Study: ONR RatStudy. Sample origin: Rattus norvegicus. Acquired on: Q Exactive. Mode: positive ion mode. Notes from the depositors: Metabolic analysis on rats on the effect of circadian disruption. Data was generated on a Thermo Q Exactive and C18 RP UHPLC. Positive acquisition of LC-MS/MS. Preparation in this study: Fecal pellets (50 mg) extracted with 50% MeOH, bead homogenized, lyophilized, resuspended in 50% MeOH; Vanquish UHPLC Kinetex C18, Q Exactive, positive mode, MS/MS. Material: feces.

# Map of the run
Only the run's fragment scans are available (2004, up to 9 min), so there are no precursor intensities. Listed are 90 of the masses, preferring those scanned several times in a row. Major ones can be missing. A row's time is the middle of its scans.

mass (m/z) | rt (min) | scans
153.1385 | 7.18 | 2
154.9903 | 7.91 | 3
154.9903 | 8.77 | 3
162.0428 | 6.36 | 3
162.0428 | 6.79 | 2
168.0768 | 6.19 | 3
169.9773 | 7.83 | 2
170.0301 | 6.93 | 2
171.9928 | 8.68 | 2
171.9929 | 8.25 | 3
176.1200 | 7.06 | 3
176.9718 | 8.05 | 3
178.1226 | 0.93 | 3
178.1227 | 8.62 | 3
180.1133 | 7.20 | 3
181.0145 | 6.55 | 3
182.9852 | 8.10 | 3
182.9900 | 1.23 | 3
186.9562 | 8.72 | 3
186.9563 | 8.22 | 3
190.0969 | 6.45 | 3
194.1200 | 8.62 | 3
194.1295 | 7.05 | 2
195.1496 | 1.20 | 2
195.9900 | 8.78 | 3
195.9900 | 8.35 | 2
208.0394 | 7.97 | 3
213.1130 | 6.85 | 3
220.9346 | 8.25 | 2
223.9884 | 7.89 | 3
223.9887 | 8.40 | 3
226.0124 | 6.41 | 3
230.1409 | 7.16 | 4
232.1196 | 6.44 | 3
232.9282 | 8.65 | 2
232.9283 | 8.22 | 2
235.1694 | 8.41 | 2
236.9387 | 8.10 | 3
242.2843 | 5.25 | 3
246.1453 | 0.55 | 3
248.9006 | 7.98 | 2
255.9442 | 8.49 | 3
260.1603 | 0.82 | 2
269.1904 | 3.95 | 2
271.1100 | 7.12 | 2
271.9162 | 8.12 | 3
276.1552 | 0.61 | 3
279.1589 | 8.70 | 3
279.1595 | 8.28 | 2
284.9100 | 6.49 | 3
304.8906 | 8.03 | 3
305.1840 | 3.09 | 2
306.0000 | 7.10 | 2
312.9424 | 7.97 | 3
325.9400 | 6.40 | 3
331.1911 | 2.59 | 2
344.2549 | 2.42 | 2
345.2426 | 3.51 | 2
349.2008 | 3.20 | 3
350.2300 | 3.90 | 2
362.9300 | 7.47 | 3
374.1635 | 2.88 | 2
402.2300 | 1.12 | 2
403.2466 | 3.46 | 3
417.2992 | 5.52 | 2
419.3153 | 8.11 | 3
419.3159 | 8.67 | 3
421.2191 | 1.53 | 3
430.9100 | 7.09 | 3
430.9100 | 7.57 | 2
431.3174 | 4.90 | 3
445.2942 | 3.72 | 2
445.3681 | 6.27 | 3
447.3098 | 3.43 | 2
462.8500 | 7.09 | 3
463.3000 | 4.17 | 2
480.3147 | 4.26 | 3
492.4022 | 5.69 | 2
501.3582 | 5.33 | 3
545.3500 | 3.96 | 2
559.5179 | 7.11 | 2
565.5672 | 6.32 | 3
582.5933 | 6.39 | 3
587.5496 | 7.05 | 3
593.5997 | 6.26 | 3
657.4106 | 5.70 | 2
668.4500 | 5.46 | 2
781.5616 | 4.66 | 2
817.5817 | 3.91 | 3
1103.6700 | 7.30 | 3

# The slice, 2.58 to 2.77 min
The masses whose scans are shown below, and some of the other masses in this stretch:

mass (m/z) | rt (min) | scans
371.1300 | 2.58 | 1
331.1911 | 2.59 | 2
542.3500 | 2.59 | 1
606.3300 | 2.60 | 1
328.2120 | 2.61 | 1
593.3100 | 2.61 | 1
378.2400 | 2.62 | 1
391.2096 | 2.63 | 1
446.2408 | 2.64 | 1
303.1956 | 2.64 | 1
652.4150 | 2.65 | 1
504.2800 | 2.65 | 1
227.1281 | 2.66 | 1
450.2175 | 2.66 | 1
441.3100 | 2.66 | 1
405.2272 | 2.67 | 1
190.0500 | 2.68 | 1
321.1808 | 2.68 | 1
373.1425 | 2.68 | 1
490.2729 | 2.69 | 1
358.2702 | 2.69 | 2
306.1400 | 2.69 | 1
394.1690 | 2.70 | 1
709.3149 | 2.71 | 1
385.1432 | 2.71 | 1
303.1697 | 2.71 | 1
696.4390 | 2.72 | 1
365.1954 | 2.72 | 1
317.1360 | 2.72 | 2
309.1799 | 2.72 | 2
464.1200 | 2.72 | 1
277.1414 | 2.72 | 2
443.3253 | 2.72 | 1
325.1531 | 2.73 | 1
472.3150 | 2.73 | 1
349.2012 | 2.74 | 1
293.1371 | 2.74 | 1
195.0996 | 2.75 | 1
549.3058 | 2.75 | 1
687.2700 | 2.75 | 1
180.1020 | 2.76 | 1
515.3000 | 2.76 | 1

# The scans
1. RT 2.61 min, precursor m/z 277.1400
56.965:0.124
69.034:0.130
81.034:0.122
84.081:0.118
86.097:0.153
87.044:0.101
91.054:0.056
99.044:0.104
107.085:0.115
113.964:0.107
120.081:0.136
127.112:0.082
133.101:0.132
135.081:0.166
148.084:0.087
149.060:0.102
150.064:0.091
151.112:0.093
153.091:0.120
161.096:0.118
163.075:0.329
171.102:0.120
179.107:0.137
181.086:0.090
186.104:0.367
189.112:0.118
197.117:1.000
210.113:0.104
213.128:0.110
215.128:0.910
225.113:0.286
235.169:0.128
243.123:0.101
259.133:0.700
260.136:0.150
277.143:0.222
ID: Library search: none. No formula scored well. Low-mass fragments fit 133.101 C10H13+, 107.085 C8H11+, 91.054 C7H7+, 87.044 C4H7O2+, 86.097 C5H12N+, 84.081 C5H10N+, 69.034 C4H5O+. Commonly read as 86.097 (leucine or isoleucine immonium), though other structures fit.

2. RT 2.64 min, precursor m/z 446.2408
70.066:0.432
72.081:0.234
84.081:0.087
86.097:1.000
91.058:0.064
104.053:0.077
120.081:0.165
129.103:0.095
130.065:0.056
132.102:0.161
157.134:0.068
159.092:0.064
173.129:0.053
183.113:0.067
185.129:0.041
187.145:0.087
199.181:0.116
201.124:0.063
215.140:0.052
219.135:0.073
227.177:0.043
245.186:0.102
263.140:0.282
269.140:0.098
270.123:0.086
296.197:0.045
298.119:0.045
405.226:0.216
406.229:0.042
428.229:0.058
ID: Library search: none. Ranked ion formulas (unconfirmed): C22H32N5O5+, score 0.43. Low-mass fragments fit 159.092 C10H11N2+, 157.134 C8H17N2O+, 130.065 C9H8N+, 120.081 C8H10N+, 86.097 C5H12N+, 84.081 C5H10N+, 72.081 C4H10N+, 70.066 C4H8N+. Commonly read as 120.081 (phenylalanine immonium), 86.097 (leucine or isoleucine immonium), 70.066 (proline immonium), though other structures fit.

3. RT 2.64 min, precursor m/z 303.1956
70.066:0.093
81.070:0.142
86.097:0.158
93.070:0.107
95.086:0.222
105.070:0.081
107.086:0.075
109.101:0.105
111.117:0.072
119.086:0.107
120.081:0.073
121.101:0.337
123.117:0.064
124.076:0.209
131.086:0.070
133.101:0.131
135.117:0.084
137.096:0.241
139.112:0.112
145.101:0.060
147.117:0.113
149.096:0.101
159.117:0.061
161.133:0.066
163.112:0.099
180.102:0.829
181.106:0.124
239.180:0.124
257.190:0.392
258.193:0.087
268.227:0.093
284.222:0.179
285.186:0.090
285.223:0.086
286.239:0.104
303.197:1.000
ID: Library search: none. No formula scored well. Losses from the precursor: H2O to 285.186, CH2O2 to 257.190, CH2O2 + H2O to 239.180. Low-mass fragments fit 161.133 C12H17+, 159.117 C12H15+, 147.117 C11H15+, 145.101 C11H13+, 135.117 C10H15+, 133.101 C10H13+, 131.086 C10H11+, 123.117 C9H15+, 121.101 C9H13+, 119.086 C9H11+, 111.117 C8H15+, 109.101 C8H13+, 107.086 C8H11+, 105.070 C8H9+, 95.086 C7H11+, 93.070 C7H9+, 86.097 C5H12N+, 81.070 C6H9+, 70.066 C4H8N+. Commonly read as 86.097 (leucine or isoleucine immonium), though other structures fit.

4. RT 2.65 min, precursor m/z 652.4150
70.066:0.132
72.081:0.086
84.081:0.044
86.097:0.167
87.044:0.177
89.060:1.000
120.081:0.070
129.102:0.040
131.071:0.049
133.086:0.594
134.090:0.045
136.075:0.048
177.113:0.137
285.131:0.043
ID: [M+NH4]+ of C28H58O15, probably HO-PEG14-OH, OCCOCCOCCOCCOCCOCCOCCOCCOCCOCCOCCOCCOCCOCCO. Estimated probability 0.82. Class: Organooxygen compounds.
Fragment ions:
87.044 C4H7O2+
89.060 C4H9O2+ (*CCOCCO)
131.071 C6H11O3+
133.086 C6H13O3+ (*CCOCCOCCO)
177.113 C8H17O4+ (*CCOCCOCCOCCO)
Chance of each structure for C28H58O15 [M+NH4]+:
0.82 HO-PEG14-OH, OCCOCCOCCOCCOCCOCCOCCOCCOCCOCCOCCOCCOCCOCCO
0.18 other

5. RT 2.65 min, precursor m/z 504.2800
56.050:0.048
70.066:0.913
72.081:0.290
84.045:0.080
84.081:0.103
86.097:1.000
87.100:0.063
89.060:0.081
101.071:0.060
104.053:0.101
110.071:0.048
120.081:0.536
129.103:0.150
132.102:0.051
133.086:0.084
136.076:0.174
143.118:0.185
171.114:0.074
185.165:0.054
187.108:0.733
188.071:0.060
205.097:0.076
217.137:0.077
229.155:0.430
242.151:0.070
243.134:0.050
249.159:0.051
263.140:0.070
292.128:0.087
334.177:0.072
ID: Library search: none. No formula scored well. Low-mass fragments fit 120.081 C8H10N+, 101.071 C4H9N2O+, 89.060 C4H9O2+, 86.097 C5H12N+, 84.081 C5H10N+, 84.045 C4H6NO+, 72.081 C4H10N+, 70.066 C4H8N+. Commonly read as 120.081 (phenylalanine immonium), 86.097 (leucine or isoleucine immonium), 70.066 (proline immonium), though other structures fit.

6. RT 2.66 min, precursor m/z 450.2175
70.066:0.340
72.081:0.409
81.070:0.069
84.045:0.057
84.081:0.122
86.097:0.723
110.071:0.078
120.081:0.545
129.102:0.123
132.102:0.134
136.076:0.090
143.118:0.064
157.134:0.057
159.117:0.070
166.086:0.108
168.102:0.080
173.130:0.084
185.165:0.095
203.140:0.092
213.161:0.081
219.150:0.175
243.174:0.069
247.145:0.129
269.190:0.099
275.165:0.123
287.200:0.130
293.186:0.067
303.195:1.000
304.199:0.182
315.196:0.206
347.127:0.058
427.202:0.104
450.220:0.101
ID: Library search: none. Ranked ion formulas (unconfirmed): C29H28N3O2+, score 0.25. Low-mass fragments fit 159.117 C12H15+, 143.118 C7H15N2O+, 120.081 C8H10N+, 86.097 C5H12N+, 84.081 C5H10N+, 84.045 C4H6NO+, 81.070 C6H9+, 72.081 C4H10N+, 70.066 C4H8N+. Commonly read as 120.081 (phenylalanine immonium), 86.097 (leucine or isoleucine immonium), 70.066 (proline immonium), though other structures fit.

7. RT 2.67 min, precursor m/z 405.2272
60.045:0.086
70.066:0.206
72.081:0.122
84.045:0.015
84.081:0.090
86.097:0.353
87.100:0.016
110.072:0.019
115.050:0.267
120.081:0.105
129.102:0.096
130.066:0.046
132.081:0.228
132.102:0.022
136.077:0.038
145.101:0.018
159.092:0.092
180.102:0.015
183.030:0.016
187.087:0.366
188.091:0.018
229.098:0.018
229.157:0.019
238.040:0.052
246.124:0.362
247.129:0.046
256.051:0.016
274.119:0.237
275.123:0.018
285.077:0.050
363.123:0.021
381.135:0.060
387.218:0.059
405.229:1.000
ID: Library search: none. No formula scored well. Losses from the precursor: H2O to 387.218. Low-mass fragments fit 136.077 C8H10NO+, 132.081 C9H10N+, 130.066 C9H8N+, 120.081 C8H10N+, 86.097 C5H12N+, 84.081 C5H10N+, 72.081 C4H10N+, 70.066 C4H8N+, 60.045 C2H6NO+. Commonly read as 120.081 (phenylalanine immonium), 86.097 (leucine or isoleucine immonium), 84.081 (lysine or pipecolate immonium), though other structures fit.

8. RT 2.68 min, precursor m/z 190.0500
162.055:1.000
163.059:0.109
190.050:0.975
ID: [M+H]+ of C10H7NO3, probably Kynurenic acid, O=C(O)c1cc(=O)c2ccccc2[nH]1. Estimated probability 0.79. Class: Quinolines and derivatives.
Fragment ions:
162.055 C9H8NO2+
190.050 C10H8NO3+ (precursor)
Chance of each structure for C10H7NO3 [M+H]+:
0.79 Kynurenic acid, O=C(O)c1cc(=O)c2ccccc2[nH]1
0.05 8-hydroxy-2-quinolinecarboxylic acid, O=C(O)c1ccc2cccc(O)c2n1
0.16 other

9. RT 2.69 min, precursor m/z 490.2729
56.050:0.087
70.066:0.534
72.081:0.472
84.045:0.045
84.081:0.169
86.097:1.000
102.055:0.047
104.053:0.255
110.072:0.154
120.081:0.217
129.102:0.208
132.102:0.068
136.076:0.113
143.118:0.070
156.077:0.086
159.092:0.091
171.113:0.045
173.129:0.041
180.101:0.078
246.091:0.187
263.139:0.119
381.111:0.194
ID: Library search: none. No formula scored well. Low-mass fragments fit 159.092 C10H11N2+, 120.081 C8H10N+, 86.097 C5H12N+, 84.081 C5H10N+, 72.081 C4H10N+, 70.066 C4H8N+, 56.050 C3H6N+. Commonly read as 120.081 (phenylalanine immonium), 86.097 (leucine or isoleucine immonium), 84.081 (lysine or pipecolate immonium), though other structures fit.

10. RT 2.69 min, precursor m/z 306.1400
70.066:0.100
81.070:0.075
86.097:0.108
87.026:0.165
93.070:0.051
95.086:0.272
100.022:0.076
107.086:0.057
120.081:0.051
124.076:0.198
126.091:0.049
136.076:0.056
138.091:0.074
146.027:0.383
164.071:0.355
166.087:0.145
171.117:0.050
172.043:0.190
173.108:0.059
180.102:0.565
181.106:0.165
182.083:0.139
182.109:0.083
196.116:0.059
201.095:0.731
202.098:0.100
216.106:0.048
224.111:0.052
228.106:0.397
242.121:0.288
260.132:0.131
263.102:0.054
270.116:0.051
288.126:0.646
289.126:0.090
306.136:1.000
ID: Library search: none. No formula scored well. Low-mass fragments fit 95.086 C7H11+, 93.070 C7H9+, 86.097 C5H12N+, 81.070 C6H9+, 70.066 C4H8N+.

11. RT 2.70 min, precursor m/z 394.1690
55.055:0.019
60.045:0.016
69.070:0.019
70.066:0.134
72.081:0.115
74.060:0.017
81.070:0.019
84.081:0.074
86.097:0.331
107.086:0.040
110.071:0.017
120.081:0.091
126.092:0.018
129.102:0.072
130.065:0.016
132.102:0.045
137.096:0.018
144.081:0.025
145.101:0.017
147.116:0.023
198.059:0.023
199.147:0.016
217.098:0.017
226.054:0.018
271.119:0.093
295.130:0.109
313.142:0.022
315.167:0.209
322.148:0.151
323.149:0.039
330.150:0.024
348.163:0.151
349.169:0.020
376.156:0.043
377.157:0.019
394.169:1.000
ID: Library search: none. No formula scored well. Losses from the precursor: CH2O2 to 348.163. Low-mass fragments fit 145.101 C11H13+, 144.081 C10H10N+, 126.092 C7H12NO+, 120.081 C8H10N+, 107.086 C8H11+, 86.097 C5H12N+, 84.081 C5H10N+, 81.070 C6H9+, 74.060 C3H8NO+, 72.081 C4H10N+, 70.066 C4H8N+, 69.070 C5H9+, 55.055 C4H7+. Commonly read as 120.081 (phenylalanine immonium), 86.097 (leucine or isoleucine immonium), 84.081 (lysine or pipecolate immonium), though other structures fit.

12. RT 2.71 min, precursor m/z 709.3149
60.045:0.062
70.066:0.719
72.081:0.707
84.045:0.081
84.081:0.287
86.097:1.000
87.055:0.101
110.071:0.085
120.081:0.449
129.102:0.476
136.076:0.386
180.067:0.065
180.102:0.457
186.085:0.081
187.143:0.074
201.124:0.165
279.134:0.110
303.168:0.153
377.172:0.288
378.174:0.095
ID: Tentative composition C33H46N6NaO10+. Another ion of the same compound would help confirm this. Estimated probability 0.57.
Fragment ions:
60.045 C2H6NO+
70.066 C4H8N+
72.081 C4H10N+
84.045 C4H6NO+
84.081 C5H10N+
86.097 C5H12N+
87.055 C3H7N2O+
110.071 C5H8N3+
120.081 C8H10N+
129.102 C6H13N2O+
136.076 C8H10NO+
180.102 C10H14NO2+
186.085 C5H13N3NaO3+
201.124 C9H17N2O3+

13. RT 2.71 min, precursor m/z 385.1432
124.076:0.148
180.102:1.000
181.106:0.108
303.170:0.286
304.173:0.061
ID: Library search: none. Ranked ion formulas (unconfirmed): C17H25N2O6S+, score 0.23.

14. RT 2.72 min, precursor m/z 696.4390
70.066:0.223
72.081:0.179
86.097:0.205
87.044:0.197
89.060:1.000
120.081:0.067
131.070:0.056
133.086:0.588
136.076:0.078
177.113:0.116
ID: Tentative composition C30H66NO16+. Estimated probability 0.67.
Fragment ions:
87.044 C4H7O2+
89.060 C4H9O2+
131.070 C6H11O3+
133.086 C6H13O3+
177.113 C8H17O4+

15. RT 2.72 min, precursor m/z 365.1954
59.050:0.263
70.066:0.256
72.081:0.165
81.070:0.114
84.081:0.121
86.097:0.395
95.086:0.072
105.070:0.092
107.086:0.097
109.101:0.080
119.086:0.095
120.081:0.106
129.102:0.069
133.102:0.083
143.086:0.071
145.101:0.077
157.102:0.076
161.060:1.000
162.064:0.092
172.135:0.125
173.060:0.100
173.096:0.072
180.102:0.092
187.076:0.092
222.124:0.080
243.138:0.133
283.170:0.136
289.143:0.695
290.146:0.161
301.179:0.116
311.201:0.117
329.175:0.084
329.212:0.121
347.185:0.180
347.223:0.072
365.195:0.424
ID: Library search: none. Ranked ion formulas (unconfirmed): C21H25N4O2+, score 0.08. Losses from the precursor: H2O to 347.185, CH2O2 + H2O to 301.179. Low-mass fragments fit 157.102 C12H13+, 145.101 C11H13+, 143.086 C11H11+, 133.102 C10H13+, 120.081 C8H10N+, 119.086 C9H11+, 109.101 C8H13+, 107.086 C8H11+, 105.070 C8H9+, 95.086 C7H11+, 86.097 C5H12N+, 84.081 C5H10N+, 81.070 C6H9+, 72.081 C4H10N+, 70.066 C4H8N+, 59.050 C3H7O+. Commonly read as 86.097 (leucine or isoleucine immonium), 70.066 (proline immonium), though other structures fit.

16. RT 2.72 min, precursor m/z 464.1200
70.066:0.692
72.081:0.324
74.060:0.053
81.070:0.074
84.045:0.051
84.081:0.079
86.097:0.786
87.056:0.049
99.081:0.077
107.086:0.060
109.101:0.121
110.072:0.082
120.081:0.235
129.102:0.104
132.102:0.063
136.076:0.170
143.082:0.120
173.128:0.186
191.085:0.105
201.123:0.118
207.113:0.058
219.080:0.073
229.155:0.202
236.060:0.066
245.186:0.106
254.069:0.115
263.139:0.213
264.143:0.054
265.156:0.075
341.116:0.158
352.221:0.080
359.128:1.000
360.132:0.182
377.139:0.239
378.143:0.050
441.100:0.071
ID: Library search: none. No formula scored well. Low-mass fragments fit 120.081 C8H10N+, 109.101 C8H13+, 107.086 C8H11+, 86.097 C5H12N+, 84.081 C5H10N+, 84.045 C4H6NO+, 81.070 C6H9+, 74.060 C3H8NO+, 72.081 C4H10N+, 70.066 C4H8N+. Commonly read as 120.081 (phenylalanine immonium), 86.097 (leucine or isoleucine immonium), 70.066 (proline immonium), though other structures fit.

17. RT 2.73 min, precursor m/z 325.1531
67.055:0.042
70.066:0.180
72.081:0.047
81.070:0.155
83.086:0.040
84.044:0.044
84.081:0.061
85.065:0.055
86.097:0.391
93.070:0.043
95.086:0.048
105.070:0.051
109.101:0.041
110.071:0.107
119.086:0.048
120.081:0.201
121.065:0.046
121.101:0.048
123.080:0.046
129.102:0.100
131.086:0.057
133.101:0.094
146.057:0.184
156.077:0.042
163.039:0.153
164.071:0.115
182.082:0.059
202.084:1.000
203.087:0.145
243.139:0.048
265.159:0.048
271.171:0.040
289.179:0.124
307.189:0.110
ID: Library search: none. No formula scored well. Low-mass fragments fit 133.101 C10H13+, 131.086 C10H11+, 120.081 C8H10N+, 105.070 C8H9+, 86.097 C5H12N+, 84.081 C5H10N+, 81.070 C6H9+, 70.066 C4H8N+. Commonly read as 120.081 (phenylalanine immonium), 86.097 (leucine or isoleucine immonium), 70.066 (proline immonium), though other structures fit.

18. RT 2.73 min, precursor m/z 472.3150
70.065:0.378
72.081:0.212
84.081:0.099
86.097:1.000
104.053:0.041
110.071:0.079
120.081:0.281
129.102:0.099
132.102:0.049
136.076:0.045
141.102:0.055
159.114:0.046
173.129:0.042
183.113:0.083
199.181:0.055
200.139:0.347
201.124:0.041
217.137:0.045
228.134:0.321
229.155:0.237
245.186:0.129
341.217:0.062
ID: Likely formula C22H41N5O6 ([M+H]+, ion C22H42N5O6+). Estimated probability 0.89.
Fragment ions:
70.065 C4H8N+
72.081 C4H10N+
84.081 C5H10N+
86.097 C5H12N+
110.071 C5H8N3+
120.081 C8H10N+
129.102 C6H13N2O+
132.102 C6H14NO2+
136.076 C8H10NO+
141.102 C7H13N2O+
159.114 C7H15N2O2+
173.129 C8H17N2O2+
183.113 C9H15N2O2+
199.181 C11H23N2O+
200.139 C9H18N3O2+
201.124 C9H17N2O3+
228.134 C10H18N3O3+
229.155 C11H21N2O3+
245.186 C12H25N2O3+
341.217 C16H29N4O4+

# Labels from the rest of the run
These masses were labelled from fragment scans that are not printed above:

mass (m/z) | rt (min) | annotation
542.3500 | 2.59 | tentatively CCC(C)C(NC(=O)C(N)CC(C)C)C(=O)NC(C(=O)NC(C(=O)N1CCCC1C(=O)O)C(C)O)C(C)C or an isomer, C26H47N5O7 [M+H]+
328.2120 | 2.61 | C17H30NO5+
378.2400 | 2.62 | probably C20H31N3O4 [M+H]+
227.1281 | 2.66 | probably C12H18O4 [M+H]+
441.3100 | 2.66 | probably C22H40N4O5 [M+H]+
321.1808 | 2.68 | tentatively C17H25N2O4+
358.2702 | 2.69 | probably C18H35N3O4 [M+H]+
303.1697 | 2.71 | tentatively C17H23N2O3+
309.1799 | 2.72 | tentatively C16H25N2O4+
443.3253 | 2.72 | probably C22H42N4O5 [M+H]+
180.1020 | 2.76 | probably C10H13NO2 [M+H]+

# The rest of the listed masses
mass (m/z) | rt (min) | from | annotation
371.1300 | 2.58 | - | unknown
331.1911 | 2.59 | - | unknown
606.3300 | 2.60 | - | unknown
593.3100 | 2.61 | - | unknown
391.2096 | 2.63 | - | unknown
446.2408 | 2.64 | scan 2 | unknown
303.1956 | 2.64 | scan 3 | unknown
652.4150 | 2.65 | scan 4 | likely HO-PEG14-OH, C28H58O15 [M+NH4]+, usually a lab contaminant
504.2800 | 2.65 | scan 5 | unknown
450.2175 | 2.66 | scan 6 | unknown
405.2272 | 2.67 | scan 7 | unknown
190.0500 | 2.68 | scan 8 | likely Kynurenic acid, C10H7NO3 [M+H]+
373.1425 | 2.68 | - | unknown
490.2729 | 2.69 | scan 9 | unknown
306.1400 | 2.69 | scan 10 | unknown
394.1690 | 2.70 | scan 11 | unknown
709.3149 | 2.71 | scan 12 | tentatively C33H46N6NaO10+
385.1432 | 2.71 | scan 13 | unknown
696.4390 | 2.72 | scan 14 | tentatively C30H66NO16+, in a PEG-type series, so probably a contaminant
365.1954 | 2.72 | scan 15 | unknown
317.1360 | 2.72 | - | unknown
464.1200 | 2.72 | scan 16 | unknown
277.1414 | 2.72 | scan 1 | unknown
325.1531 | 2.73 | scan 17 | unknown
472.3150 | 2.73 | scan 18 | probably C22H41N5O6 [M+H]+
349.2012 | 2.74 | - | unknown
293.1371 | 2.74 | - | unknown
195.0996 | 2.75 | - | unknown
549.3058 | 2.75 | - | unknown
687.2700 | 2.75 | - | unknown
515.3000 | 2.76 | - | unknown